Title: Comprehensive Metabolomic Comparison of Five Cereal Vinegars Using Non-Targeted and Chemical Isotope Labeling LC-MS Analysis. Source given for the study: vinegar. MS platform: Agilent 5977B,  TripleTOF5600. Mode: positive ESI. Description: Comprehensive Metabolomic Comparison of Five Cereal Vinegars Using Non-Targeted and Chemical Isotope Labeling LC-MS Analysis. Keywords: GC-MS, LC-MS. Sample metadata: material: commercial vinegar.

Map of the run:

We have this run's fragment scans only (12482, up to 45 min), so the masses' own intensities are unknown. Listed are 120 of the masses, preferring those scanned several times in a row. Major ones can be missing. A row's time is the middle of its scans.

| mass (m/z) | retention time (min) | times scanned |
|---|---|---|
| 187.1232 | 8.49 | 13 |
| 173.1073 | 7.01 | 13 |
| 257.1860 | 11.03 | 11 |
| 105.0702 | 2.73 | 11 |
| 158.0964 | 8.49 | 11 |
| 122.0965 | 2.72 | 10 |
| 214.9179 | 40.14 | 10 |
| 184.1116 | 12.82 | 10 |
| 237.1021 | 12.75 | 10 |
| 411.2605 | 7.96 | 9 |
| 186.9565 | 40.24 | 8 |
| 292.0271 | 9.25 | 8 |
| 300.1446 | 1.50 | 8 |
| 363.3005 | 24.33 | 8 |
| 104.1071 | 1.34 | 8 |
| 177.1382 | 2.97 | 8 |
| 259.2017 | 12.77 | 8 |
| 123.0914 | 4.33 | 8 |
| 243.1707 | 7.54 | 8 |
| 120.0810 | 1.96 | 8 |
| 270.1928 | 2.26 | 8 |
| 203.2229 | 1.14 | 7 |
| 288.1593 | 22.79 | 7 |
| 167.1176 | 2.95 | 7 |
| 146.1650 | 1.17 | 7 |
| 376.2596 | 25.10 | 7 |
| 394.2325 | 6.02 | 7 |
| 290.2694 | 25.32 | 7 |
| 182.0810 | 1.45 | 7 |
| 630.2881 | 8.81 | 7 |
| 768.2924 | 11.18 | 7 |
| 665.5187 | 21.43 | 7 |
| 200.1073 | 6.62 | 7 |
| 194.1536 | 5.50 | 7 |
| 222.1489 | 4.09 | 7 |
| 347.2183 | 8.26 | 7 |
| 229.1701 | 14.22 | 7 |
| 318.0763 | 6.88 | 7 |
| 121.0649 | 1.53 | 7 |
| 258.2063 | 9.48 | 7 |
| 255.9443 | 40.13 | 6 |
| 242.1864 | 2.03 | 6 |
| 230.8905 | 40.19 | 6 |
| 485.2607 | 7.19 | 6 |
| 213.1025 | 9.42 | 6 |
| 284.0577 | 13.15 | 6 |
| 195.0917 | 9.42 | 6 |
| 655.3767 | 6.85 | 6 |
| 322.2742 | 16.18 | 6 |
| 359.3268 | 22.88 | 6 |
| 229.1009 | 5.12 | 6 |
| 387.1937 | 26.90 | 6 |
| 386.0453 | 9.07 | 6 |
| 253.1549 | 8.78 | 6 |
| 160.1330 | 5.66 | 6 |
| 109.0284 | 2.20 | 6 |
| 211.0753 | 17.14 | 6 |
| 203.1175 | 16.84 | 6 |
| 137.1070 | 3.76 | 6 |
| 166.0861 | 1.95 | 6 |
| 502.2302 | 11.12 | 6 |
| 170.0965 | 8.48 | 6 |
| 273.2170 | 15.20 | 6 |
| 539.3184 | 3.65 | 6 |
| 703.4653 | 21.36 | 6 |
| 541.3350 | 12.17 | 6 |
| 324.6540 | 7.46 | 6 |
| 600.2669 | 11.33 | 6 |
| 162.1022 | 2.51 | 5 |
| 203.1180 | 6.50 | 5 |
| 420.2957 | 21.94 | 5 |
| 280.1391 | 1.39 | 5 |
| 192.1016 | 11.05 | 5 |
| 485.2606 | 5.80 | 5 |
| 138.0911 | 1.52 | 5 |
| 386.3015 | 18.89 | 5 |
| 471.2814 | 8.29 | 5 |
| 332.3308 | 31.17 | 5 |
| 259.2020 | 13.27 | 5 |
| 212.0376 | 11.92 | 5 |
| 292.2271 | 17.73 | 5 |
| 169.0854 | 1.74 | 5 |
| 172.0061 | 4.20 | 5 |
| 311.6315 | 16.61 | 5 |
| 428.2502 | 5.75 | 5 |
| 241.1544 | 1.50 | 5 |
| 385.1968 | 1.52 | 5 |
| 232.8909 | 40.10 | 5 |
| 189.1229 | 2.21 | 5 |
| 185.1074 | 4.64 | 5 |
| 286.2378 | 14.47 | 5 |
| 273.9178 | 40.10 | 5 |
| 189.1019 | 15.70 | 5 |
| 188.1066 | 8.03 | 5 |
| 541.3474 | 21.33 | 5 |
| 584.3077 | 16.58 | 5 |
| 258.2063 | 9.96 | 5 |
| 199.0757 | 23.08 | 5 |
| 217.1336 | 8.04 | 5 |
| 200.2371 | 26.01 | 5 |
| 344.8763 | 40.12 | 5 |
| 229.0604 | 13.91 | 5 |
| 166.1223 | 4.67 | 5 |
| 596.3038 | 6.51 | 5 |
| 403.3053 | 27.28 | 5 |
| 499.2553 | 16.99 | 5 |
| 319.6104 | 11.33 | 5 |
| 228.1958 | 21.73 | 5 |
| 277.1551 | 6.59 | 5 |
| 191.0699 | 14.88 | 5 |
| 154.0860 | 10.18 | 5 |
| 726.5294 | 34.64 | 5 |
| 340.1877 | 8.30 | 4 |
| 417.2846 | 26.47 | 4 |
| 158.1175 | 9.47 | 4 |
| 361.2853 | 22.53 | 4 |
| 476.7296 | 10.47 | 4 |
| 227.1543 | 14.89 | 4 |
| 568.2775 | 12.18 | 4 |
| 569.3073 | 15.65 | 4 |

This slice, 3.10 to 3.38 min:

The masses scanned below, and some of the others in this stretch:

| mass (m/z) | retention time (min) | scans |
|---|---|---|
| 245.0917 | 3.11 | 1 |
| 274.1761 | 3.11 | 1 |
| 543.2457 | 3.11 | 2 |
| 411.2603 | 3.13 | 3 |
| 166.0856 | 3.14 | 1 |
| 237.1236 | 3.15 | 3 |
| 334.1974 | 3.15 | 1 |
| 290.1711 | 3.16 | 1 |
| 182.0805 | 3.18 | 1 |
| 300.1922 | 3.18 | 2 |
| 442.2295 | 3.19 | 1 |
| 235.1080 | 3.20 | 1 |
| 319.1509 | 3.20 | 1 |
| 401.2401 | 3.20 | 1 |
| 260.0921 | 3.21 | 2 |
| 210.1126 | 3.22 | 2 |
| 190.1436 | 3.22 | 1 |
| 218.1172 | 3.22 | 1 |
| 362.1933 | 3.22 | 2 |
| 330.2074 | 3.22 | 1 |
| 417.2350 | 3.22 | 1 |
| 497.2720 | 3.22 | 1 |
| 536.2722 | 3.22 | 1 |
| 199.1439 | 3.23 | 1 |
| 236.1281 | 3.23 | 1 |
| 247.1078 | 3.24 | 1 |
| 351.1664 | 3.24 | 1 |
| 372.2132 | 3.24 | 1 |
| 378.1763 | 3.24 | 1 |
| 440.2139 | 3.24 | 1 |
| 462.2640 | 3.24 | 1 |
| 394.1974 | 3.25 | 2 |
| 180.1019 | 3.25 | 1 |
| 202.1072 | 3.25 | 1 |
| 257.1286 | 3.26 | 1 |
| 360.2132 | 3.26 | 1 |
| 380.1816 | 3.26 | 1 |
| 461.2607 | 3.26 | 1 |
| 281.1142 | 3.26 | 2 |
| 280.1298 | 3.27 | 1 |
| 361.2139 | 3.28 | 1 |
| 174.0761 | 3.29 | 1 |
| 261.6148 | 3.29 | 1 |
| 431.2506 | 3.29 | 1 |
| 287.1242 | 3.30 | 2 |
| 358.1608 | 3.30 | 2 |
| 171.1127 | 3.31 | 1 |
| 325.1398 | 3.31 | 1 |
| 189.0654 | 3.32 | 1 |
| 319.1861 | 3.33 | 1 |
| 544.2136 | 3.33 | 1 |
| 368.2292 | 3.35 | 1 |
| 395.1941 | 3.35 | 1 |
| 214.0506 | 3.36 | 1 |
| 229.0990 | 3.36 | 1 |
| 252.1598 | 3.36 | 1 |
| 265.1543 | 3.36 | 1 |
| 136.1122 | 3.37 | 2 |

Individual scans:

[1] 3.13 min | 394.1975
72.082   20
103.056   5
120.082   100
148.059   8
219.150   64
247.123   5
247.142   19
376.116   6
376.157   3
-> C19H28N3O6+; most likely C19H27N3O6 as [M+H]+. No structure assigned.
Structure candidates for C19H27N3O6 [M+H]+, most likely first: Phe-Val-Glu, CC(C)C(NC(=O)C(N)Cc1ccccc1)C(=O)NC(CCC(=O)O)C(=O)O (0.23); Val-Phe-Glu, CC(C)C(N)C(=O)NC(Cc1ccccc1)C(=O)NC(CCC(=O)O)C(=O)O (0.05); not listed (0.72)
Peaks: 247.123 = C17H15N2+; 219.150 = C13H19N2O+; 120.082 = C8H10N+

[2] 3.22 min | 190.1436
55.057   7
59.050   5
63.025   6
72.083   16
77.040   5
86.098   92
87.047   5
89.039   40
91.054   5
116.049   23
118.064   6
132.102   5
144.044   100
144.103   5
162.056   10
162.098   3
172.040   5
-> Ion formula probably C9H20NO3+.

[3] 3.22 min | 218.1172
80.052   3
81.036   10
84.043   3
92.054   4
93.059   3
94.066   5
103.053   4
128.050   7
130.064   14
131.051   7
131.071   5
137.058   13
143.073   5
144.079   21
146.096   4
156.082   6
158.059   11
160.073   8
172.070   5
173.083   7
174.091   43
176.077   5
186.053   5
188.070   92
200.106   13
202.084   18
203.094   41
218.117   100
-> Composition C13H16NO2+; not identified further. Another ion of the same compound would help confirm this.
Peaks: 218.117 = C13H16NO2+ (precursor); 203.094 = C12H13NO2+•; 188.070 = C11H10NO2+; 174.091 = C11H12NO+; 156.082 = C11H10N+; 146.096 = C10H12N+; 128.050 = C9H6N+; 103.053 = C8H7+; 94.066 = C6H8N+

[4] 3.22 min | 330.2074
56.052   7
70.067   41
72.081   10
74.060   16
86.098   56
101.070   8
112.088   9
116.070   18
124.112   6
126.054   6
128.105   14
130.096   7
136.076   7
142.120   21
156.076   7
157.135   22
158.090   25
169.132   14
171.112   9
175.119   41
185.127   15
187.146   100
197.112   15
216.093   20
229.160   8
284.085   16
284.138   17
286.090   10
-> Small ions: 157.135 C8H17N2O+, 124.112 C8H14N+, 101.070 C4H9N2O+, 86.098 C5H12N+, 74.060 C3H8NO+, 72.081 C4H10N+. Commonly read as 86.098 (leucine or isoleucine immonium), though other structures fit.

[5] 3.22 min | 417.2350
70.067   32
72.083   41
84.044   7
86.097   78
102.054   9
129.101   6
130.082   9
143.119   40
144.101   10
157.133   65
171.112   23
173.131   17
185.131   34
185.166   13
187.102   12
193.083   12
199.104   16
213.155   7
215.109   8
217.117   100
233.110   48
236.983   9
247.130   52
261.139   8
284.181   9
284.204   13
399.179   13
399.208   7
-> Small ions: 102.054 C4H8NO2+, 86.097 C5H12N+, 84.044 C4H6NO+. Commonly read as 86.097 (leucine or isoleucine immonium), though other structures fit.

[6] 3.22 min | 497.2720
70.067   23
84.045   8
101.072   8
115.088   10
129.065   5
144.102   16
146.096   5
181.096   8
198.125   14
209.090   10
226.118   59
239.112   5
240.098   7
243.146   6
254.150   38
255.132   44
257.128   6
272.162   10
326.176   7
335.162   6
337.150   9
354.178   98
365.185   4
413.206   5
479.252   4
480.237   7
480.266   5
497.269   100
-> Small ions: 146.096 C10H12N+, 115.088 C5H11N2O+, 84.045 C4H6NO+.

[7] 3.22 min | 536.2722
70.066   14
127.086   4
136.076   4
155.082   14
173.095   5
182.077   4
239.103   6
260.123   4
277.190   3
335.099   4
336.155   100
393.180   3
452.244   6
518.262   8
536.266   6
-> Ion formula probably C25H38N5O8+.
Peaks: 518.262 = C25H36N5O7+; 335.099 = C14H15N4O6+; 260.123 = C5H18N5O7+; 239.103 = C11H15N2O4+; 182.077 = C4H12N3O5+; 155.082 = C7H11N2O2+; 127.086 = C6H11N2O+; 70.066 = C4H8N+

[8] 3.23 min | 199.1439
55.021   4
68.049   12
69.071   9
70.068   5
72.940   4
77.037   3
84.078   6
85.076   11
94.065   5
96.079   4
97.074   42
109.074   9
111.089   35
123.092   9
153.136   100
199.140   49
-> Ion formula probably C10H19N2O2+. This spectrum alone may not be enough to confirm it.

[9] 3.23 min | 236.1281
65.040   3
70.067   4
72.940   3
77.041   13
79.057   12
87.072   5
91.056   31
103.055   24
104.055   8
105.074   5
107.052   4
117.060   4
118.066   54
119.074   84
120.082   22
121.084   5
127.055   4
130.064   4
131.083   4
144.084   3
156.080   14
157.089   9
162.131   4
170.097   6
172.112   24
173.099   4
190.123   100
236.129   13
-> C13H18NO3+; most likely C13H17NO3 as [M+H]+. No structure assigned.
Peaks: 236.129 = C13H18NO3+ (precursor); 190.123 = C12H16NO+; 172.112 = C12H14N+; 170.097 = C12H12N+; 156.080 = C11H10N+; 120.082 = C8H10N+; 119.074 = C8H9N+•; 118.066 = C8H8N+; 103.055 = C8H7+

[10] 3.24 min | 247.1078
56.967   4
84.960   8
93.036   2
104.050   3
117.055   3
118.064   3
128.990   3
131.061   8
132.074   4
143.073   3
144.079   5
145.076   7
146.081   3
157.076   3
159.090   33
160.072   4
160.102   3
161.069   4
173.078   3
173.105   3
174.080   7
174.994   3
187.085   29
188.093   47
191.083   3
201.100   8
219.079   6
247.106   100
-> Small ions: 145.076 C9H9N2+, 104.050 C7H6N+.

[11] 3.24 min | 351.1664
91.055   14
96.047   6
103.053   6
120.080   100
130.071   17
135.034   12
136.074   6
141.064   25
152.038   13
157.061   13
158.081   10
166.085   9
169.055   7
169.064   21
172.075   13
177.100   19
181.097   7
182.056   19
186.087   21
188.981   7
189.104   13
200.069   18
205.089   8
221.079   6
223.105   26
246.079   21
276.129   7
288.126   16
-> Ion formula probably C16H23N4O5+. This scan alone may not settle the call.

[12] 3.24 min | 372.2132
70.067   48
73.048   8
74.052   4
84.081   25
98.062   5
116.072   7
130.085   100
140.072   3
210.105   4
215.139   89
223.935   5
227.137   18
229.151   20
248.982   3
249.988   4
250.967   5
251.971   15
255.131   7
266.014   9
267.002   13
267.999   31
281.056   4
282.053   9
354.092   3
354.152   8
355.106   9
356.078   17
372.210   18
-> Small ions: 116.072 C5H10NO2+, 84.081 C5H10N+. Commonly read as 84.081 (lysine or pipecolate immonium), though other structures fit.

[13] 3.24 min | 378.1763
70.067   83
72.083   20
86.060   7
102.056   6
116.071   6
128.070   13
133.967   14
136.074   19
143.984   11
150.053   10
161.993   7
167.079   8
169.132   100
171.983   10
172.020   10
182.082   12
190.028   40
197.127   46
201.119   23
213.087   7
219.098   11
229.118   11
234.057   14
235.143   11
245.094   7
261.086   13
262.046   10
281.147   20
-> Small ions: 116.071 C5H10NO2+, 102.056 C4H8NO2+, 86.060 C4H8NO+.

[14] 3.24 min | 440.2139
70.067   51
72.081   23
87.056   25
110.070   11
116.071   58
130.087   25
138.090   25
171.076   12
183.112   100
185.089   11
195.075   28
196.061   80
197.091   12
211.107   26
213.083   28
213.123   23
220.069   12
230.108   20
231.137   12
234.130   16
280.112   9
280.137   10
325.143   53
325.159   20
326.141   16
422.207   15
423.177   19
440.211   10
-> C19H30N5O7+; most likely C19H29N5O7 as [M+H]+. No structure assigned.
Structure candidates for C19H29N5O7 [M+H]+, most likely first: CC(C)C(NC(=O)C1CCC(=O)N1)C(=O)NC(CC(N)=O)C(=O)N1CCCC1C(=O)O (in silico) (0.10); not listed (0.90)
Peaks: 440.211 = C19H30N5O7+ (precursor); 422.207 = C19H28N5O6+; 325.143 = C18H19N3O3+•; 234.130 = C17H16N+; 231.137 = C13H17N3O+•; 220.069 = C5H10N5O5+; 213.083 = C4H13N4O6+; 196.061 = C9H10NO4+; 183.112 = C9H15N2O2+; 171.076 = C5H9N5O2+•; 138.090 = C6H10N4+•; 130.087 = C6H12NO2+; 116.071 = C5H10NO2+; 87.056 = C3H7N2O+; 72.081 = C4H10N+

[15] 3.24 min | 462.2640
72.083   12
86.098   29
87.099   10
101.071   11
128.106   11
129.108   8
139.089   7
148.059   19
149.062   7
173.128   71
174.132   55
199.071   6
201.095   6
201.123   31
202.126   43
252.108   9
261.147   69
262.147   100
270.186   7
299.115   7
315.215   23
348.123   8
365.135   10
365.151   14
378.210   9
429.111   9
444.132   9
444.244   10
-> C20H37N4O8+; most likely C20H36N4O8 as [M+H]+. No structure assigned. What was isolated is the M+1 isotope of that ion.

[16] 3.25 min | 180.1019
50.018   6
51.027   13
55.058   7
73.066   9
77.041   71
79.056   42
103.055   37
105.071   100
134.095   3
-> Composition C10H14NO2+; not identified further. Another ion of the same compound would help confirm this.
Peaks: 105.071 = C8H9+; 103.055 = C8H7+

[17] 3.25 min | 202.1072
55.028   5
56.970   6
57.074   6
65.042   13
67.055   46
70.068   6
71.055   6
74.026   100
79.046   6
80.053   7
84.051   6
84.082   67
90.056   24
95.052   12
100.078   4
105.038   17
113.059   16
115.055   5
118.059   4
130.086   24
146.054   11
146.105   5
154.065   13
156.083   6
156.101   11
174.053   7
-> Ion formula probably C9H16NO4+. Class: Carboxylic acids and derivatives.
Peaks: 156.101 = C8H14NO2+; 130.086 = C6H12NO2+; 113.059 = C6H9O2+; 90.056 = C3H8NO2+; 84.082 = C5H10N+; 67.055 = C5H7+

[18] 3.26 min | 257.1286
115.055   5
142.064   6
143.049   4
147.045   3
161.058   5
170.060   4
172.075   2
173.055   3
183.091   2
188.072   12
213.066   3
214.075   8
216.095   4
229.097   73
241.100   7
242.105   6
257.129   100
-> Composition C15H17N2O2+; not identified further.
Peaks: 257.129 = C15H17N2O2+ (precursor); 229.097 = C13H13N2O2+; 214.075 = C12H10N2O2+•; 213.066 = C12H9N2O2+; 188.072 = C11H10NO2+; 170.060 = C11H8NO+; 147.045 = C9H7O2+; 143.049 = C10H7O+; 142.064 = C10H8N+; 115.055 = C9H7+

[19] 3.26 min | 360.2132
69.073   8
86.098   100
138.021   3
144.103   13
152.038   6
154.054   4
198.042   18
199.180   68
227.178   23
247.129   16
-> C16H30N3O6+; most likely C16H29N3O6 as [M+H]+. No structure assigned.
Structure candidates for C16H29N3O6 [M+H]+, most likely first: Ile-Ile-Asp, CCC(C)C(N)C(=O)NC(C(=O)NC(CC(=O)O)C(=O)O)C(C)CC (0.11); Ile-Leu-Asp, CCC(C)C(N)C(=O)NC(CC(C)C)C(=O)NC(CC(=O)O)C(=O)O (0.09); Leu-Ile-Asp, CCC(C)C(NC(=O)C(N)CC(C)C)C(=O)NC(CC(=O)O)C(=O)O (0.08); Leu-Leu-Asp, CC(C)CC(N)C(=O)NC(CC(C)C)C(=O)NC(CC(=O)O)C(=O)O (0.06); not listed (0.66)
Peaks: 247.129 = C10H19N2O5+; 227.178 = C12H23N2O2+; 199.180 = C11H23N2O+; 144.103 = C7H14NO2+; 86.098 = C5H12N+

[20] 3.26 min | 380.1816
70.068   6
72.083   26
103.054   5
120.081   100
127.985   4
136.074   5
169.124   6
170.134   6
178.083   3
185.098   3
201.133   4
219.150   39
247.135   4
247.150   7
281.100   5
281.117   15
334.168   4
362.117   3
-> Tentatively Val-Phe-Asp, CC(C)C(N)C(=O)NC(Cc1ccccc1)C(=O)NC(CC(=O)O)C(=O)O or a related isomer (C18H25N3O6, [M+H]+).
Peaks: 281.117 = C16H15N3O2+•; 219.150 = C13H19N2O+; 169.124 = C10H17O2+; 120.081 = C8H10N+; 103.054 = C8H7+

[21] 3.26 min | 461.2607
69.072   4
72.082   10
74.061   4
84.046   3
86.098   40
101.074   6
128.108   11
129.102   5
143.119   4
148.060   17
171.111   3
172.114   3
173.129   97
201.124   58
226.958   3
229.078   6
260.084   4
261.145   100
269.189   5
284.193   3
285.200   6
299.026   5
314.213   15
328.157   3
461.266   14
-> C20H37N4O8+; most likely C20H36N4O8 as [M+H]+. No structure assigned.
Peaks: 461.266 = C20H37N4O8+ (precursor); 314.213 = C18H26N4O+•; 261.145 = C11H21N2O5+; 229.078 = C4H13N4O7+; 201.124 = C9H17N2O3+; 173.129 = C8H17N2O2+; 129.102 = C6H13N2O+; 128.108 = C7H14NO+

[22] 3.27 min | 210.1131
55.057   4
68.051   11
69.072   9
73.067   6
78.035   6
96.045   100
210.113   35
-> Ion formula probably C11H16NO3+.
Structure candidates for C11H15NO3 [M+H]+, most likely first: 6-(4-oxo-1-pyridinyl)hexanoic acid, O=C(O)CCCCCn1ccc(=O)cc1 (0.11); 6-pyridin-3-yloxyhexanoic acid, O=C(O)CCCCCOc1cccnc1 (0.05); not listed (0.84)
Peaks: 210.113 = C11H16NO3+ (precursor); 96.045 = C5H6NO+; 78.035 = C5H4N+

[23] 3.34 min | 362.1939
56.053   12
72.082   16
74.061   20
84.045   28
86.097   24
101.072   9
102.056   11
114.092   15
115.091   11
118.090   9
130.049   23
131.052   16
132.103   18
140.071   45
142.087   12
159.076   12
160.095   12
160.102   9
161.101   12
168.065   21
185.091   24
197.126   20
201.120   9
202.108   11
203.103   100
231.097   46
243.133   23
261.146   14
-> C15H28N3O7+; most likely C15H27N3O7 as [M+H]+. No structure assigned. Class: Polypeptides.
Structure candidates for C15H27N3O7 [M+H]+, most likely first: Thr-Glu-Leu, CC(C)CC(NC(=O)C(CCC(=O)O)NC(=O)C(N)C(C)O)C(=O)O (0.25); Thr-Glu-Ile, CCC(C)C(NC(=O)C(CCC(=O)O)NC(=O)C(N)C(C)O)C(=O)O (0.09); not listed (0.66)
Peaks: 261.146 = C11H21N2O5+; 243.133 = C11H19N2O4+; 231.097 = C9H15N2O5+; 203.103 = C8H15N2O4+; 202.108 = C9H16NO4+; 185.091 = C8H13N2O3+; 159.076 = C6H11N2O3+; 142.087 = C7H12NO2+; 140.071 = C7H10NO2+; 132.103 = C6H14NO2+; 130.049 = C5H8NO3+; 114.092 = C6H12NO+; 102.056 = C4H8NO2+; 101.072 = C4H9N2O+; 86.097 = C5H12N+; 84.045 = C4H6NO+; 72.082 = C4H10N+

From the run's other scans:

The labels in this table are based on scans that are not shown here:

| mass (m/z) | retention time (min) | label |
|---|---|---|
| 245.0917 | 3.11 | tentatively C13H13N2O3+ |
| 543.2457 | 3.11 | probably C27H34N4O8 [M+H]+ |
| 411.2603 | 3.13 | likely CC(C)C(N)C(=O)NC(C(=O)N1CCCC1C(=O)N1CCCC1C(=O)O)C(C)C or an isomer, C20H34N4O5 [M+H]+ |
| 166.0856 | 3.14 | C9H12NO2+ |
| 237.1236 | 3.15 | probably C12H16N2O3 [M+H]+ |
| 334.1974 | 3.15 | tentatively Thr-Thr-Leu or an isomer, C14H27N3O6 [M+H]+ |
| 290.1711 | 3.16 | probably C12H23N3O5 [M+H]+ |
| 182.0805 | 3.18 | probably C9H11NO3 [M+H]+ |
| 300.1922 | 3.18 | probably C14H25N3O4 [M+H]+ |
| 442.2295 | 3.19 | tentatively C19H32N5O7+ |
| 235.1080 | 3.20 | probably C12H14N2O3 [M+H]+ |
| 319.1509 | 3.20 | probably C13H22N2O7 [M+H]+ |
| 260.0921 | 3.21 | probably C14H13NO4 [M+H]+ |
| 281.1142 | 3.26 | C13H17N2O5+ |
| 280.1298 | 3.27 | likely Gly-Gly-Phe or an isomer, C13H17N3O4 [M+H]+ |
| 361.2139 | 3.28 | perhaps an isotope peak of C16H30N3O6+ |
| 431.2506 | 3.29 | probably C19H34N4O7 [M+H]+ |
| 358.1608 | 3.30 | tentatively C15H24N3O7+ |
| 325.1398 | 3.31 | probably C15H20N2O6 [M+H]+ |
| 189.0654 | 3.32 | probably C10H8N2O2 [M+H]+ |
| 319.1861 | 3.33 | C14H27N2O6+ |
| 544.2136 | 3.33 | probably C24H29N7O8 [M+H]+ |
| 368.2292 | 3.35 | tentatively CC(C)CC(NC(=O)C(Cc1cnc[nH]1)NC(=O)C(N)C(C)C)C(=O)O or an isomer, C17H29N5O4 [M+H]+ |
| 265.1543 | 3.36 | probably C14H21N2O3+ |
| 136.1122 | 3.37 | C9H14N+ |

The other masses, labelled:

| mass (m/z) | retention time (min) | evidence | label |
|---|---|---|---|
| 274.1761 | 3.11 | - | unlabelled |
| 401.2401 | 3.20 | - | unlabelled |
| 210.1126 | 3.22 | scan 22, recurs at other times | tentatively C11H16NO3+ (perhaps background, or a peak's tail) |
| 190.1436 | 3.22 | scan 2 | tentatively C9H20NO3+ |
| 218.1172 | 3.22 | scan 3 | probably C13H16NO2+ |
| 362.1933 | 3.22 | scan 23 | probably C15H27N3O7 [M+H]+ |
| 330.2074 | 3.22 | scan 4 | unlabelled |
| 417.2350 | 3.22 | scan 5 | unlabelled |
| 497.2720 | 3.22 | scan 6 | unlabelled |
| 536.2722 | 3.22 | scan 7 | tentatively C25H38N5O8+ |
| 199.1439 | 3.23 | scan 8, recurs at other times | tentatively C10H19N2O2+ (perhaps background, or a peak's tail) |
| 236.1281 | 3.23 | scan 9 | probably C13H17NO3 [M+H]+ |
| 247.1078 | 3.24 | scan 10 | unlabelled |
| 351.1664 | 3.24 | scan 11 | tentatively C16H23N4O5+ |
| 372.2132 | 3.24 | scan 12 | unlabelled |
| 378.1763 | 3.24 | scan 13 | unlabelled |
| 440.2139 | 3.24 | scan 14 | probably C19H29N5O7 [M+H]+ |
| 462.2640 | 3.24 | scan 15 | perhaps an isotope peak of C20H37N4O8+ |
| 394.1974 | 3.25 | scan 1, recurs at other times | probably C19H27N3O6 [M+H]+ (perhaps background, or a peak's tail) |
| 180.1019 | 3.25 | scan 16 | probably C10H14NO2+ |
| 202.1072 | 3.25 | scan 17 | tentatively C9H16NO4+ |
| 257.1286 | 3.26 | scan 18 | C15H17N2O2+ |
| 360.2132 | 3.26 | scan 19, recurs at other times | probably C16H29N3O6 [M+H]+ (perhaps background, or a peak's tail) |
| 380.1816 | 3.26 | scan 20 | tentatively Val-Phe-Asp or an isomer, C18H25N3O6 [M+H]+ |
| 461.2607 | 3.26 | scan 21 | probably C20H36N4O8 [M+H]+ |
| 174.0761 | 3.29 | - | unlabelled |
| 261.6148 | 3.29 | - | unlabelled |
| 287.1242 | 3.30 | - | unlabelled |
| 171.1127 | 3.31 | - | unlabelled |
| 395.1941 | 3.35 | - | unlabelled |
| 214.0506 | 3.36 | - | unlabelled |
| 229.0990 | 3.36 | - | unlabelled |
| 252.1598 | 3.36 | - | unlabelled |